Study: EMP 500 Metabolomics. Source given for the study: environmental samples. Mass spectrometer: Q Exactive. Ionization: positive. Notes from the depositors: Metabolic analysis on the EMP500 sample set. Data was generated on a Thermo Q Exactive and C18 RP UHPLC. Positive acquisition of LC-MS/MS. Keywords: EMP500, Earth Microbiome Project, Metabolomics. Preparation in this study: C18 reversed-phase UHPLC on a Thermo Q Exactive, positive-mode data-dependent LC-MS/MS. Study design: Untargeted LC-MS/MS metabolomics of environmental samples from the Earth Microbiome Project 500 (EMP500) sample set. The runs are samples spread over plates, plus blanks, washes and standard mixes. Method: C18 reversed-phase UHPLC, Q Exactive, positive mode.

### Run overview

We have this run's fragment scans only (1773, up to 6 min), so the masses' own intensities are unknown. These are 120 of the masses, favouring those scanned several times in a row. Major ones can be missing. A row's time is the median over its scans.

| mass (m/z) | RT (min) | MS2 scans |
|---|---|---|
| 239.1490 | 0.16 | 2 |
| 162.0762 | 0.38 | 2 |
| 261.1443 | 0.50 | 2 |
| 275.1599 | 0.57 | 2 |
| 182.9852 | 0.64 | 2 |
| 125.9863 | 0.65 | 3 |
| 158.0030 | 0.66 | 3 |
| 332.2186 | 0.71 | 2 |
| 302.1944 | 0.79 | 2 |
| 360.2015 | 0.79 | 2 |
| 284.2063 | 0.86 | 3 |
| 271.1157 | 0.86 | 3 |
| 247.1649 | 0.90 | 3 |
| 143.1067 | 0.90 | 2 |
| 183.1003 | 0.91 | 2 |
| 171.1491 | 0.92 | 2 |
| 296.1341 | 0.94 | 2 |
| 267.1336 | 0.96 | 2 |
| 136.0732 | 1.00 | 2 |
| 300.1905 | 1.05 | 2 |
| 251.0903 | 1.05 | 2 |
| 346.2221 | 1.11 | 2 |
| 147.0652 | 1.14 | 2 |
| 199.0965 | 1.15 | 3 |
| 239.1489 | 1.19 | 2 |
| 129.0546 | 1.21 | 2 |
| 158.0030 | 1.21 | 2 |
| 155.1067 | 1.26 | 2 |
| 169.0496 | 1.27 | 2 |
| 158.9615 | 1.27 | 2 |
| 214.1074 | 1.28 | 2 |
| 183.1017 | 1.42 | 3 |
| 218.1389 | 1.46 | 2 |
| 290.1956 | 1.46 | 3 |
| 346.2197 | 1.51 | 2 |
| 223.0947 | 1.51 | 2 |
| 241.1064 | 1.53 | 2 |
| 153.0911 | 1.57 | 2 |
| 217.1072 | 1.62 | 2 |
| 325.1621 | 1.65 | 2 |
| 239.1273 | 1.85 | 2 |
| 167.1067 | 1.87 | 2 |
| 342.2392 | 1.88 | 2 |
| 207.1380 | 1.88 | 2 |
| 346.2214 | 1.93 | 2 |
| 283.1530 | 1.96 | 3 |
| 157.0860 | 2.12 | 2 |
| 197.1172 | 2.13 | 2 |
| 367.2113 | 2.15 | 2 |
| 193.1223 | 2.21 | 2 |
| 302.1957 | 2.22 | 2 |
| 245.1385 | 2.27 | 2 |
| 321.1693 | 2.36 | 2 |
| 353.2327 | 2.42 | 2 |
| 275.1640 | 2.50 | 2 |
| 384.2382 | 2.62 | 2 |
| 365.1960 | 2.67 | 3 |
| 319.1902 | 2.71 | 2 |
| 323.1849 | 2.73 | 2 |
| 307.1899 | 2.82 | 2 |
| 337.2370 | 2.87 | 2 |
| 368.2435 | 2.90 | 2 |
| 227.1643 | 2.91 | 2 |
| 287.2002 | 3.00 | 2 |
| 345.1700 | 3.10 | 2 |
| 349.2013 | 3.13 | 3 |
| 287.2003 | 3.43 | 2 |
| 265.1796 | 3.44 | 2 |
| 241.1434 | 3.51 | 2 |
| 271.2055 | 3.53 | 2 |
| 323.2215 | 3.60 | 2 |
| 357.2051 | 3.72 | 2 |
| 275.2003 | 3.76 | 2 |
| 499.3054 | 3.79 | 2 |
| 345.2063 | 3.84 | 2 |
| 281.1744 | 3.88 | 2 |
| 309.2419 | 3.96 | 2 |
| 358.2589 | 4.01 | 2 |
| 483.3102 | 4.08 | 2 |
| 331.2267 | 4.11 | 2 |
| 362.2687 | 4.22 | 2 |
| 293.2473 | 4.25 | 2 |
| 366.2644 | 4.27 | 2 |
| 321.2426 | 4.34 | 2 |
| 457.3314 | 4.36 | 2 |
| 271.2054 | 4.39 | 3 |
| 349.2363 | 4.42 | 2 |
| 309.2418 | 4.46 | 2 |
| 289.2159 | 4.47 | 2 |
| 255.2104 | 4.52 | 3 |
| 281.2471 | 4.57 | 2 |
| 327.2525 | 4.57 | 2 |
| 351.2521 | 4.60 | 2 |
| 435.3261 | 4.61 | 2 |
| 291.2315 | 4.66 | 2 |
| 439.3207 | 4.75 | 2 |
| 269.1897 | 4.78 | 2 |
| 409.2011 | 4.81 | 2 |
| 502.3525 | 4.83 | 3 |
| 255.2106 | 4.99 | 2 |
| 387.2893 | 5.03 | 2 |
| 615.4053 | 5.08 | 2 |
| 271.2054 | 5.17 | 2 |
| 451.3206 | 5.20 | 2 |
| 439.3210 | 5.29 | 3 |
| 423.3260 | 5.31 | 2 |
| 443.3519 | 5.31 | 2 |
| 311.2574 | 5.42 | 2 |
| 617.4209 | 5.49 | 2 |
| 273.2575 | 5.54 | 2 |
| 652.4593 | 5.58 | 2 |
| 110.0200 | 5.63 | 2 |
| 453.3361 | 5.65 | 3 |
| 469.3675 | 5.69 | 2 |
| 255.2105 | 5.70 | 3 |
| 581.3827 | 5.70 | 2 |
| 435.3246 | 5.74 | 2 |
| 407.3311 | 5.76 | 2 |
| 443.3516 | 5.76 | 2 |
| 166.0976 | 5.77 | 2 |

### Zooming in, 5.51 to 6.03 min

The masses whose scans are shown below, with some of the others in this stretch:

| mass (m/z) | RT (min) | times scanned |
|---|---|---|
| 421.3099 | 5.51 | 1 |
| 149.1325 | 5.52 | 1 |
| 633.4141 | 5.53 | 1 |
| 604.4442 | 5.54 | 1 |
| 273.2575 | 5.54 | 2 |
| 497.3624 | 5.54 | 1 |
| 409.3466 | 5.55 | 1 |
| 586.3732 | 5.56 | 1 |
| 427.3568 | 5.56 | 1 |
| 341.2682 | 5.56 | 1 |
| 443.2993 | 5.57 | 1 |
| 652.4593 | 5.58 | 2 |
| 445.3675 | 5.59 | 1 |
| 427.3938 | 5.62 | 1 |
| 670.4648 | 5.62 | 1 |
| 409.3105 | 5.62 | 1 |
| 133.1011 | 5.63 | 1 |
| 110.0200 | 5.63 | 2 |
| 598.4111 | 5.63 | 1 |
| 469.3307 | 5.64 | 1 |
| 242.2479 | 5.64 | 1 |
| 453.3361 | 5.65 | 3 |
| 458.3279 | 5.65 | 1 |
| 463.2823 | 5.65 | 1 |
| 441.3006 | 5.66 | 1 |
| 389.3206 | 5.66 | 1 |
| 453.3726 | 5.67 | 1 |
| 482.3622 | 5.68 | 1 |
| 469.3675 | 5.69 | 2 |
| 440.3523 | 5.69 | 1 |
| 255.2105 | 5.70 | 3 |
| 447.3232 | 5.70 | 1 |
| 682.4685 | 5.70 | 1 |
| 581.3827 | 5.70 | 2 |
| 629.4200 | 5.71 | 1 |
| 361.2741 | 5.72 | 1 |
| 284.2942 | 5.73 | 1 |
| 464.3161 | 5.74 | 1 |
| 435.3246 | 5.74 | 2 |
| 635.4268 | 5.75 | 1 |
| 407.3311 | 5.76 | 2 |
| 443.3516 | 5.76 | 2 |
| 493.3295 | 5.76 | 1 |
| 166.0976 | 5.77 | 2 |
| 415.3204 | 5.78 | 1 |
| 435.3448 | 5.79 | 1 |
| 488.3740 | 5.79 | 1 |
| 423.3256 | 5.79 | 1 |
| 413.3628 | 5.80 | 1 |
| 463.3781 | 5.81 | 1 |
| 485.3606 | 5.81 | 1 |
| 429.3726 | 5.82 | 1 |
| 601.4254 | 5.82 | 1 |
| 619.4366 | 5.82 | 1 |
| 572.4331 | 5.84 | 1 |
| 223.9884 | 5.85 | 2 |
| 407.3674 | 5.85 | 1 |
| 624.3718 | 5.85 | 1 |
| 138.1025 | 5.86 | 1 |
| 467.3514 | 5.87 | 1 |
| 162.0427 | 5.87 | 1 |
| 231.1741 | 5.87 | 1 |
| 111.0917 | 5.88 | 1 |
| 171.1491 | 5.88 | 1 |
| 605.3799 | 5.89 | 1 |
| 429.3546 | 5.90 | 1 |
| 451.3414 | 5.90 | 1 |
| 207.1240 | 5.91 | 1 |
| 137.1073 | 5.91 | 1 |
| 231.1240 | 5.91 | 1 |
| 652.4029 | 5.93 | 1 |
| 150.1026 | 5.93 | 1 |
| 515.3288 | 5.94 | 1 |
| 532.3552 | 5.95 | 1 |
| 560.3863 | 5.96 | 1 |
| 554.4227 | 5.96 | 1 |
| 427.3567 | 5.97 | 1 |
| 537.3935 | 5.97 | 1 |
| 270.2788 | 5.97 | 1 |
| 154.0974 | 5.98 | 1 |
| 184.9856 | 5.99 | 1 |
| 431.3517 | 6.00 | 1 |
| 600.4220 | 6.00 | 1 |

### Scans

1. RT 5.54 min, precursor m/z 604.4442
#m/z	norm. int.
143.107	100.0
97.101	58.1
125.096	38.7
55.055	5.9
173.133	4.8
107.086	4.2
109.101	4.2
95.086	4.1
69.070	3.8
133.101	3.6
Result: By mass alone: 143.107 C8H15O2+, 125.096 C8H13O+, 97.101 C7H13+, 55.055 C4H7+. Candidate ion formulas, none certain: C32H62NO9+ 0.09. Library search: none.

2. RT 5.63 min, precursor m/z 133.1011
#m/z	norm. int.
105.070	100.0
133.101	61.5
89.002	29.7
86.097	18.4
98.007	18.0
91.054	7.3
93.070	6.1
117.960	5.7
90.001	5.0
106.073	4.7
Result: Losses from the precursor: C2H4 to 105.070. By mass alone: 105.070 C8H9+, 93.070 C7H9+, 91.054 C7H7+. No formula scored well. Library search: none.

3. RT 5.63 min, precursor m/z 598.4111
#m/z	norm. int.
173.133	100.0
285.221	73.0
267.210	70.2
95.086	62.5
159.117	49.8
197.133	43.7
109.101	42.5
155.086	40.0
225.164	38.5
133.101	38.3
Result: By mass alone: 155.086 C12H11+, 109.101 C8H13+, 95.086 C7H11+. No formula scored well. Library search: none. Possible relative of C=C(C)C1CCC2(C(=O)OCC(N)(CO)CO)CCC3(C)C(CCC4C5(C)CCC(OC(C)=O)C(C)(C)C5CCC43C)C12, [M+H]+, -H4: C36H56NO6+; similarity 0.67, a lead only.

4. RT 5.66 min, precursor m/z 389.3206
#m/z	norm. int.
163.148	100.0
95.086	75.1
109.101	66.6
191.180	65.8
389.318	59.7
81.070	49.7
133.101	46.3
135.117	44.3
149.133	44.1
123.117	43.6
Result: Candidate ion formulas, none certain: C29H41+ 0.87. If C29H41+: assigned ions: 191.180 C14H23+, 163.148 C12H19+, 149.133 C11H17+, 109.101 C8H13+, 95.086 C7H11+, 81.070 C6H9+. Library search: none.

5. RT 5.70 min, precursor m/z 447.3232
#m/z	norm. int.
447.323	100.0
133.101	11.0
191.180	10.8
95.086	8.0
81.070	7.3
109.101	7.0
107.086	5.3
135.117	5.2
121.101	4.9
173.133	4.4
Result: Ion formula probably C29H44NaO2+. This ion alone may not settle the call. (p = 0.85).
Peak assignments: 447.323 = precursor; 191.180 = C14H23+; 109.101 = C8H13+; 107.086 = C8H11+; 95.086 = C7H11+; 81.070 = C6H9+

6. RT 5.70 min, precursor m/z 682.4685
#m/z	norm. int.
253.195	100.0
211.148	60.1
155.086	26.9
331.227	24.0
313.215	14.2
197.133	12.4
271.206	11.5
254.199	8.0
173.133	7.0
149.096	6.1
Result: C41H64NO7+; most likely C41H60O7 as [M+NH4]+. No structure assigned. (p = 0.76).
Peak assignments: 331.227 = C21H31O3+; 313.215 = C21H29O2+; 271.206 = C19H27O+; 253.195 = C19H25+; 211.148 = C16H19+; 197.133 = C15H17+; 155.086 = C12H11+

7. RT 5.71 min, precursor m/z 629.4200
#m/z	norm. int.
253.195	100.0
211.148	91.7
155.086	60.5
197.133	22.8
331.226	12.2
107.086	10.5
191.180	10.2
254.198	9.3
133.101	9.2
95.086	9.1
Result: Comes out with scan 6, and together they fit one molecule, C41H60O7, as [M+NH4]+ there and [M+H-2H2O]+ here. From this scan alone: Candidate ion formulas, none certain: C41H57O5+ 0.73. Top candidate: [M+H]+ of C41H56O5. If C41H57O5+: assigned ions: 331.226 C21H31O3+, 253.195 C19H25+, 211.148 C16H19+, 197.133 C15H17+, 191.180 C14H23+, 155.086 C12H11+, 107.086 C8H11+, 95.086 C7H11+. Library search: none.

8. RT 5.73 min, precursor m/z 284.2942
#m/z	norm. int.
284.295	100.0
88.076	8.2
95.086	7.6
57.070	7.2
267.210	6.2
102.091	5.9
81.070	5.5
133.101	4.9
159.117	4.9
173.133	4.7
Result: Ion formula probably C18H38NO+.

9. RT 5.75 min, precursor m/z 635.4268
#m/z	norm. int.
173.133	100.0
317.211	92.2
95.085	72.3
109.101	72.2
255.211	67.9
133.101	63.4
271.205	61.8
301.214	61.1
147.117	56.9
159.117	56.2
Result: Ion formula probably C40H59O6+. (p = 0.74).
Peak assignments: 317.211 = C20H29O3+; 271.205 = C19H27O+; 255.211 = C19H27+; 109.101 = C8H13+; 95.085 = C7H11+

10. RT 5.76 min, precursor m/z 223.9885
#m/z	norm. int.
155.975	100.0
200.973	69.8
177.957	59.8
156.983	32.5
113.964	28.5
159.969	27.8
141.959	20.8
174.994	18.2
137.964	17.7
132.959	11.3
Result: Reads as inorganic or metal-containing ion. (p = 0.80)

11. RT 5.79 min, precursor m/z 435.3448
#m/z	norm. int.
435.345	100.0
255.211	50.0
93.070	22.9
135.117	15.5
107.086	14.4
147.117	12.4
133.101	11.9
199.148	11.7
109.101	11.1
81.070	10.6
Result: C25H48NaO4+; most likely C25H48O4 as [M+Na]+. No structure assigned. This ion alone may not settle the call. (p = 0.88).
Peak assignments: 435.345 = precursor; 199.148 = C15H19+; 109.101 = C8H13+; 107.086 = C8H11+; 93.070 = C7H9+; 81.070 = C6H9+

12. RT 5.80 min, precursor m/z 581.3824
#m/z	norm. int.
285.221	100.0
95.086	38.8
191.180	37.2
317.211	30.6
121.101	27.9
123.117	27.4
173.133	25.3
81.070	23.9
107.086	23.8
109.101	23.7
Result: Candidate ion formulas, none certain: C36H53O6+ 0.64. If C36H53O6+: assigned ions: 317.211 C20H29O3+, 285.221 C20H29O+, 191.180 C14H23+, 109.101 C8H13+, 107.086 C8H11+, 95.086 C7H11+, 81.070 C6H9+. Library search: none.

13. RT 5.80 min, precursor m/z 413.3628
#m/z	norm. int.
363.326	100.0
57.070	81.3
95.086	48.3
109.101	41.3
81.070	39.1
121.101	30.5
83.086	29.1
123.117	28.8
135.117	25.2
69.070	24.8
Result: Elutes with scan 11, and together they fit one molecule, C25H48O4, as [M+Na]+ there and [M+H]+ here. That would make the ion C25H49O4+.
Peak assignments: 363.326 = C24H43O2+; 109.101 = C8H13+; 95.086 = C7H11+; 83.086 = C6H11+; 81.070 = C6H9+; 69.070 = C5H9+; 57.070 = C4H9+

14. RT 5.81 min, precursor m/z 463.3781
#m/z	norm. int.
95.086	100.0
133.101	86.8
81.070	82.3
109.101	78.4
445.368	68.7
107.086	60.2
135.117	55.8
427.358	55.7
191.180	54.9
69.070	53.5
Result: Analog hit: Panaxadiol | CC1(C)CCCC(C)(C2CCC3(C)C2C(O)CC2C4(C)CCC(O)C(C)(C)C4CCC23C)O1 | [M+H]+ | delta +1.9793 | +O -CH2. That gives C29H50O4 ([M+H]+). The formula is firmer than the structure.
Peak assignments: 445.368 = C29H49O3+; 427.358 = C29H47O2+; 191.180 = C14H23+; 109.101 = C8H13+; 107.086 = C8H11+; 95.086 = C7H11+; 81.070 = C6H9+; 69.070 = C5H9+

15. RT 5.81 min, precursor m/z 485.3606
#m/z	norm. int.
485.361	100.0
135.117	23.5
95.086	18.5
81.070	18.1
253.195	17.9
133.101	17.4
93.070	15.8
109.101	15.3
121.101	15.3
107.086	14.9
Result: Appears at about the same time as scan 14, and the two masses fit one molecule, C29H50O4, as [M+H]+ there and [M+Na]+ here. Without that clue: The ion is C31H49O4+. (p = 1.00).
Peak assignments: 485.361 = precursor; 253.195 = C19H25+; 109.101 = C8H13+; 107.086 = C8H11+; 95.086 = C7H11+; 93.070 = C7H9+; 81.070 = C6H9+

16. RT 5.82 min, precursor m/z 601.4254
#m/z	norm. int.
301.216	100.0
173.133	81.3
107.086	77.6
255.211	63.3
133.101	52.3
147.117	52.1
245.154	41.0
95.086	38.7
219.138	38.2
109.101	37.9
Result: The ion is C40H57O4+. (p = 0.96).
Peak assignments: 301.216 = C20H29O2+; 255.211 = C19H27+; 245.154 = C16H21O2+; 219.138 = C14H19O2+; 109.101 = C8H13+; 107.086 = C8H11+; 95.086 = C7H11+

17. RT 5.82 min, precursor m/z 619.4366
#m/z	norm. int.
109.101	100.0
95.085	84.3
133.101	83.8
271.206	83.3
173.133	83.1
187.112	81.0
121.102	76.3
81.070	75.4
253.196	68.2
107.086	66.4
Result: The ion is C40H59O5+. (p = 0.94).
Peak assignments: 271.206 = C19H27O+; 253.196 = C19H25+; 187.112 = C13H15O+; 109.101 = C8H13+; 107.086 = C8H11+; 95.085 = C7H11+; 81.070 = C6H9+

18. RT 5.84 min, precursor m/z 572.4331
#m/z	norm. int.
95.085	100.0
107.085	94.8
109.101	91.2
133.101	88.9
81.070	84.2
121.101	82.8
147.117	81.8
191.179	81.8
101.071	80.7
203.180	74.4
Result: By mass alone: 109.101 C8H13+, 107.085 C8H11+, 101.071 C4H9N2O+, 95.085 C7H11+, 81.070 C6H9+. Candidate ion formulas, none certain: C35H58NO5+ 0.25. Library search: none.

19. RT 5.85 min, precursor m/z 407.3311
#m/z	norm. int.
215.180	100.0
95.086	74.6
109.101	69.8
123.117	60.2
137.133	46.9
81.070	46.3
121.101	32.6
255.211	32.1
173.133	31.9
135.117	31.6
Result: The ion is C29H43O+. (p = 0.94).
Peak assignments: 255.211 = C19H27+; 215.180 = C16H23+; 137.133 = C10H17+; 109.101 = C8H13+; 95.086 = C7H11+; 81.070 = C6H9+

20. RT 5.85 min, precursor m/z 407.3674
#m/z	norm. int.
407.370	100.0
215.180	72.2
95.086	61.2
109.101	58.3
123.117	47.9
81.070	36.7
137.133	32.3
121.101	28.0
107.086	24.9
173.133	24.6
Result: The ion is C30H47+. (p = 0.97).
Peak assignments: 407.370 = precursor; 215.180 = C16H23+; 137.133 = C10H17+; 109.101 = C8H13+; 107.086 = C8H11+; 95.086 = C7H11+; 81.070 = C6H9+

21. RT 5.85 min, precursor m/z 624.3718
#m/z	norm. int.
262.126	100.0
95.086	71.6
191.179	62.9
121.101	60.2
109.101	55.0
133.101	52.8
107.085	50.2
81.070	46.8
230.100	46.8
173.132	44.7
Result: By mass alone: 109.101 C8H13+, 107.085 C8H11+, 95.086 C7H11+, 81.070 C6H9+. No formula scored well. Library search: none.

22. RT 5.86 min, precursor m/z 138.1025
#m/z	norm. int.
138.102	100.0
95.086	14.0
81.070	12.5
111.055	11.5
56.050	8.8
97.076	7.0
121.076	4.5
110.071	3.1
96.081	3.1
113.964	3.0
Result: The ion is C7H12N3+. (p = 0.95).
Peak assignments: 138.102 = precursor; 121.076 = C7H9N2+; 110.071 = C5H8N3+; 97.076 = C5H9N2+; 96.081 = C6H10N+; 81.070 = C6H9+; 56.050 = C3H6N+

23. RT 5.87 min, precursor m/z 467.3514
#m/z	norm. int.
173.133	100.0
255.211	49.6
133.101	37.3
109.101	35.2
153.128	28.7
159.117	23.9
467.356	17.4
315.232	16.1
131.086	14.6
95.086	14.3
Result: The ion is C31H47O3+. (p = 0.99).
Peak assignments: 467.356 = precursor; 315.232 = C21H31O2+; 255.211 = C19H27+; 153.128 = C10H17O+; 109.101 = C8H13+; 95.086 = C7H11+

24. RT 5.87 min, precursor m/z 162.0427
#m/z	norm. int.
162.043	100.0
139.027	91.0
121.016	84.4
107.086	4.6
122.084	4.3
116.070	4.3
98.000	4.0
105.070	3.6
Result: Likely calcium adduct ion: CaC2H10N4O2+. (p = 0.67)

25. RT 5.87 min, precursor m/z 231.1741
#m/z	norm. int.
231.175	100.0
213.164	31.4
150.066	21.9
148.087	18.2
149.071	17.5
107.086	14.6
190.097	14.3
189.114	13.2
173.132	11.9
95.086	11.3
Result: The ion is C16H23O+. (p = 0.99).
Peak assignments: 231.175 = precursor; 213.164 = C16H21+; 107.086 = C8H11+; 95.086 = C7H11+

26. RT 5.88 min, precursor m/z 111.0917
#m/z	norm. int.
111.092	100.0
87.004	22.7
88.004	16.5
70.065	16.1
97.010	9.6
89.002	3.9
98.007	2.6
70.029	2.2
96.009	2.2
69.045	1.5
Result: Ion formula probably C6H11N2+. The call may need more than this one scan.

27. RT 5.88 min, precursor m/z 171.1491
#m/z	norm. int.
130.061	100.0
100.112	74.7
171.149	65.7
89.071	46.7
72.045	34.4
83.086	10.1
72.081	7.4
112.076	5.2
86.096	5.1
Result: C9H19N2O+; most likely C9H18N2O as [M+H]+. No structure assigned. (p = 0.91).
Peak assignments: 171.149 = precursor; 112.076 = C6H10NO+; 100.112 = C6H14N+; 89.071 = C3H9N2O+; 86.096 = C5H12N+; 83.086 = C6H11+; 72.081 = C4H10N+; 72.045 = C3H6NO+

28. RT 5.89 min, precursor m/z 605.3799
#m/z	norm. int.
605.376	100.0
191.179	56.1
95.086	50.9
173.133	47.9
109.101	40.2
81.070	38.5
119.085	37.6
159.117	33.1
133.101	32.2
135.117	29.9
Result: By mass alone: 119.085 C9H11+, 109.101 C8H13+, 95.086 C7H11+, 81.070 C6H9+. Candidate ion formulas, none certain: C33H53N2O8+ 0.36; C31H58O9P+ 0.19. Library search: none.

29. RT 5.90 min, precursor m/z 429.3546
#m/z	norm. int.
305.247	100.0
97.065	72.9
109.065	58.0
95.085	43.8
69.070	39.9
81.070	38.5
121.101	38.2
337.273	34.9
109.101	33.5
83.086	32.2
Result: By mass alone: 109.101 C8H13+, 109.065 C7H9O+, 97.065 C6H9O+, 95.085 C7H11+, 83.086 C6H11+, 81.070 C6H9+, 69.070 C5H9+. No formula scored well. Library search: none.

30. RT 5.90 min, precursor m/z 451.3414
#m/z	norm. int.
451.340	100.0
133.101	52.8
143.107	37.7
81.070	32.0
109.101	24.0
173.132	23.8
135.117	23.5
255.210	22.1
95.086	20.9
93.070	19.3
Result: Candidate ion formulas, none certain: C27H47O5+ 0.73. If C27H47O5+: peaks explained: 143.107 C8H15O2+, 109.101 C8H13+, 95.086 C7H11+, 93.070 C7H9+, 81.070 C6H9+. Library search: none.

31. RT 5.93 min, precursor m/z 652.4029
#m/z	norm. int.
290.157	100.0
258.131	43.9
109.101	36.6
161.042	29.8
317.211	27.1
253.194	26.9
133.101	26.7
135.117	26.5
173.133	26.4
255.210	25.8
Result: By mass alone: 109.101 C8H13+. No formula scored well. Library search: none.

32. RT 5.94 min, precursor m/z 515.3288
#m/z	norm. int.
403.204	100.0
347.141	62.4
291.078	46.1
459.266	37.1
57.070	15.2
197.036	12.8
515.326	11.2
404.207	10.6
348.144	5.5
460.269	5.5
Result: C31H48O4P+; most likely C31H47O4P as [M+H]+. No structure assigned. (p = 0.89).
Structure candidates for C31H47O4P [M+H]+, most likely first: CC(=O)CP(=O)(Oc1ccc(C(C)(C)C)cc1C(C)(C)C)Oc1ccc(C(C)(C)C)cc1C(C)(C)C (in silico) 6%; CC(C)(C)c1cc2c(c(C(C)(C)C)c1)OP(=O)(O)Oc1c(cc(C(C)(C)C)cc1C(C)(C)C)CCC2 6%; something else 88%
Peak assignments: 515.326 = precursor; 459.266 = C27H40O4P+; 403.204 = C23H32O4P+; 347.141 = C19H24O4P+; 291.078 = C15H16O4P+; 197.036 = C9H10O3P+; 57.070 = C4H9+

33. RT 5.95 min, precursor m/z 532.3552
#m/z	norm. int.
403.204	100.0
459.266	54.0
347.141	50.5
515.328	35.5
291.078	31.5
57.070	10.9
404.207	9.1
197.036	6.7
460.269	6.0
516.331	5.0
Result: Comes out with scan 32, and the two masses fit one molecule, C31H47O4P, as [M+H]+ there and [M+NH4]+ here. That would make the ion C31H51NO4P+.
Peak assignments: 515.328 = C31H48O4P+; 459.266 = C27H40O4P+; 403.204 = C23H32O4P+; 347.141 = C19H24O4P+; 291.078 = C15H16O4P+; 197.036 = C9H10O3P+; 57.070 = C4H9+

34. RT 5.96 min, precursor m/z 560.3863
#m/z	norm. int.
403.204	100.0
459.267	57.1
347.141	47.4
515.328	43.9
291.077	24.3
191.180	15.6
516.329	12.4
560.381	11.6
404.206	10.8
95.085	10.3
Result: Losses from the precursor: C2H7N to 515.328. By mass alone: 95.085 C7H11+. Candidate ion formulas, none certain: C33H55NO4P+ 0.16. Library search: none.

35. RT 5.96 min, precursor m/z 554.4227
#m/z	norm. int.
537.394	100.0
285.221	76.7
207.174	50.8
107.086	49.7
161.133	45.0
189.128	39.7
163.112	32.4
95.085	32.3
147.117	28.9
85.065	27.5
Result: Candidate ion formulas, none certain: C35H56NO4+ 0.61. Top candidate: [M+NH4]+ of C35H52O4. If C35H56NO4+: assigned product ions: 537.394 C35H53O4+, 285.221 C20H29O+, 207.174 C14H23O+, 189.128 C13H17O+, 163.112 C11H15O+, 161.133 C12H17+, 107.086 C8H11+, 95.085 C7H11+, 85.065 C5H9O+. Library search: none.

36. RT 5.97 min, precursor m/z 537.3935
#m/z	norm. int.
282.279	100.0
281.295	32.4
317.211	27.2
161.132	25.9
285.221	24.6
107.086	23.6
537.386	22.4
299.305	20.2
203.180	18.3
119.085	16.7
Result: By mass alone: 161.132 C12H17+, 119.085 C9H11+, 107.086 C8H11+. No formula scored well. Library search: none.

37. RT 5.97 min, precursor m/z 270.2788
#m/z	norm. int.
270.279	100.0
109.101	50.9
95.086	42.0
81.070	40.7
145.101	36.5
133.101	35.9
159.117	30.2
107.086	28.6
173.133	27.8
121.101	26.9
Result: C17H36NO+; most likely C17H32O as [M+NH4]+. No structure assigned.

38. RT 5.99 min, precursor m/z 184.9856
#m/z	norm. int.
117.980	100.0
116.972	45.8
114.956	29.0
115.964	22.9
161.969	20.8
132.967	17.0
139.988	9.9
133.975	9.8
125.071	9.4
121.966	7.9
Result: Reads as inorganic or metal-containing ion. (p = 0.80)

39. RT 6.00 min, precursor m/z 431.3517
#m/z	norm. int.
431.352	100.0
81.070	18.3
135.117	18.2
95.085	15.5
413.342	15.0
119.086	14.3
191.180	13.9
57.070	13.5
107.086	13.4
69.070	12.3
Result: The ion is C28H47O3+. (p = 1.00).
Peak assignments: 431.352 = precursor; 413.342 = C28H45O2+; 191.180 = C14H23+; 119.086 = C9H11+; 107.086 = C8H11+; 95.085 = C7H11+; 81.070 = C6H9+; 69.070 = C5H9+; 57.070 = C4H9+

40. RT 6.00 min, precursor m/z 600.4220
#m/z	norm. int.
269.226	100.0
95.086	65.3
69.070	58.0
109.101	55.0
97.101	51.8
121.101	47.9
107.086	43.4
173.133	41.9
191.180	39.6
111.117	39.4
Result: By mass alone: 111.117 C8H15+, 109.101 C8H13+, 107.086 C8H11+, 97.101 C7H13+, 95.086 C7H11+, 69.070 C5H9+. Candidate ion formulas, none certain: C29H63NO9P+ 0.08. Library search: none.

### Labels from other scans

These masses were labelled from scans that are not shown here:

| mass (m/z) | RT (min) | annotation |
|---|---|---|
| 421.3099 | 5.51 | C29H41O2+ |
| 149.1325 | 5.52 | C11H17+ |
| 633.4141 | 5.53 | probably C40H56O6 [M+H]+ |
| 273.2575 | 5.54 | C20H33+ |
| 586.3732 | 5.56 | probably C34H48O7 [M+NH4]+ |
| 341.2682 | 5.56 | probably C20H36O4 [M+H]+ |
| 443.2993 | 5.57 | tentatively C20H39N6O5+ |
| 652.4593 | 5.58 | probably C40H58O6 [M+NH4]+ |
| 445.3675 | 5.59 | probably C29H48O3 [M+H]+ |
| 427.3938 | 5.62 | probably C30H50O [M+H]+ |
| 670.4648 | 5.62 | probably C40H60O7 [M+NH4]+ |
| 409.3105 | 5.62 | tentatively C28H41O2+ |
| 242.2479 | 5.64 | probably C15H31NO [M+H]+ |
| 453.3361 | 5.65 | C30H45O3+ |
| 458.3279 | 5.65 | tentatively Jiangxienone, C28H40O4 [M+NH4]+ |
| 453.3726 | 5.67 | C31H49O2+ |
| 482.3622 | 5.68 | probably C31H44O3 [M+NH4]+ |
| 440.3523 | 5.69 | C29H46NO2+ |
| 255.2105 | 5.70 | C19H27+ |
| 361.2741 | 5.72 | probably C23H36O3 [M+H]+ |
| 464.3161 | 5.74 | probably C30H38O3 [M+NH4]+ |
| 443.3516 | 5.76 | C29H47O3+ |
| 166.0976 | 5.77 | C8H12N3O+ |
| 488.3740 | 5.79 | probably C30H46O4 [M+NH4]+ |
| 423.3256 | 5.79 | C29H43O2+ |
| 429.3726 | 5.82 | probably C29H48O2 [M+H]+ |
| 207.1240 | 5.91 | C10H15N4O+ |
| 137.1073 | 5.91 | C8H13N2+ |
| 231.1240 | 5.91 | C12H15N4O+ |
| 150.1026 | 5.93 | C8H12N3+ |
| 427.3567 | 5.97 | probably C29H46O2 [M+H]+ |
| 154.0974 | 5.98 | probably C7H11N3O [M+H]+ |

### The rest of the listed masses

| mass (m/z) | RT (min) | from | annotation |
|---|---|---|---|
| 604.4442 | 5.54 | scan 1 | unassigned |
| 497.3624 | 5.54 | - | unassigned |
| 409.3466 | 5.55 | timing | probably [M+H-2H2O]+ of the molecule that gives 445.3675 (C29H48O3) |
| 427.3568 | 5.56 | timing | probably [M+H-H2O]+ of the molecule that gives 445.3675 (C29H48O3) |
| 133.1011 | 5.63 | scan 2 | unassigned |
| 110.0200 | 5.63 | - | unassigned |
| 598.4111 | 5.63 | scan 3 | unassigned |
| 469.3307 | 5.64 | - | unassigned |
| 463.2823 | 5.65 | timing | probably [M+Na]+ of the molecule that gives 458.3279 (tentatively Jiangxienone) |
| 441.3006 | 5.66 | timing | probably [M+H]+ of the molecule that gives 458.3279 (tentatively Jiangxienone) |
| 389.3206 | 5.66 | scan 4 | unassigned |
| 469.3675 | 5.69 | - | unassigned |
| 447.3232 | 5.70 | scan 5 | tentatively C29H44NaO2+ |
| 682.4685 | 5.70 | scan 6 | probably C41H60O7 [M+NH4]+ |
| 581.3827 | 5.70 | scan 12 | unassigned |
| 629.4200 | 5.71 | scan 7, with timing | probably [M+H-2H2O]+ of the molecule that gives 682.4685 (C41H60O7) |
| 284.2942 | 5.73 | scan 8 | tentatively C18H38NO+ |
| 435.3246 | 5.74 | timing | probably [M+H-2H2O]+ of the molecule that gives 488.3740 (C30H46O4) |
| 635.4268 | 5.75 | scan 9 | tentatively C40H59O6+ |
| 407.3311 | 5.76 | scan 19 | C29H43O+ |
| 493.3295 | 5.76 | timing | probably [M+Na]+ of the molecule that gives 488.3740 (C30H46O4) |
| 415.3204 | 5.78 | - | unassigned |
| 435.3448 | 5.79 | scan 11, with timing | probably [M+Na]+ of the molecule that gives 413.3628 (C25H48O4) |
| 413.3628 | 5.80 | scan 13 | probably C25H48O4 [M+H]+ |
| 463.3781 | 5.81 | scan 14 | probably C29H50O4 [M+H]+ |
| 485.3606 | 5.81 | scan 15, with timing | C31H49O4+, though it may just be [M+Na]+ of the molecule that gives 463.3781 (C29H50O4) |
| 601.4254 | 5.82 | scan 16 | C40H57O4+ |
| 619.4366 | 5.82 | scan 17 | C40H59O5+ |
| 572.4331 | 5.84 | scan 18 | unassigned |
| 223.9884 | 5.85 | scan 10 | probably an inorganic or metal-containing ion |
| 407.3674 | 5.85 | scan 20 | C30H47+ |
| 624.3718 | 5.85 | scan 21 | unassigned |
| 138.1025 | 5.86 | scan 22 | C7H12N3+ |
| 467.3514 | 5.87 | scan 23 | C31H47O3+ |
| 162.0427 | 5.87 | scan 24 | probably a calcium adduct ion |
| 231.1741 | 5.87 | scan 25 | C16H23O+ |
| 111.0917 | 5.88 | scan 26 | tentatively C6H11N2+ |
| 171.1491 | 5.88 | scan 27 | probably C9H18N2O [M+H]+ |
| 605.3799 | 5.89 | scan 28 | unassigned |
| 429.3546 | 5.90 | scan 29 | unassigned |
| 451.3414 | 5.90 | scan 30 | unassigned |
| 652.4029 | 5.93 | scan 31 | unassigned |
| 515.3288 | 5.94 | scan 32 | probably C31H47O4P [M+H]+ |
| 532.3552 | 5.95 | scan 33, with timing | probably [M+NH4]+ of the molecule that gives 515.3288 (C31H47O4P) |
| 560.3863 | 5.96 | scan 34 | unassigned |
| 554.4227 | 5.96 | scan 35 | unassigned |
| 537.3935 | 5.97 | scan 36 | unassigned |
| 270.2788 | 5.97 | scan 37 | probably C17H32O [M+NH4]+ |
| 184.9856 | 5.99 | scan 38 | probably an inorganic or metal-containing ion |
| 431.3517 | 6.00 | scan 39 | C28H47O3+ |
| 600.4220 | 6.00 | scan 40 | unassigned |

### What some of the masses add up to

- At 5.59 min, 3 masses probably come from one molecule, C29H48O3: 445.3675 [M+H]+, 427.3568 [M+H-H2O]+ and 409.3466 [M+H-2H2O]+.
- At 5.65 min, 3 masses probably come from one molecule, tentatively Jiangxienone (C28H40O4): 458.3279 [M+NH4]+, 441.3006 [M+H]+ and 463.2823 [M+Na]+.
- At 5.70 min, 2 masses probably come from one molecule, C41H60O7: 682.4685 [M+NH4]+ and 629.4200 [M+H-2H2O]+.
- At 5.79 min, 3 masses probably come from one molecule, C30H46O4: 488.3740 [M+NH4]+, 493.3295 [M+Na]+ and 435.3246 [M+H-2H2O]+.
- At 5.80 min, 2 masses probably come from one molecule, C25H48O4: 413.3628 [M+H]+ and 435.3448 [M+Na]+.
- At 5.94 min, 2 masses probably come from one molecule, C31H47O4P: 515.3288 [M+H]+ and 532.3552 [M+NH4]+.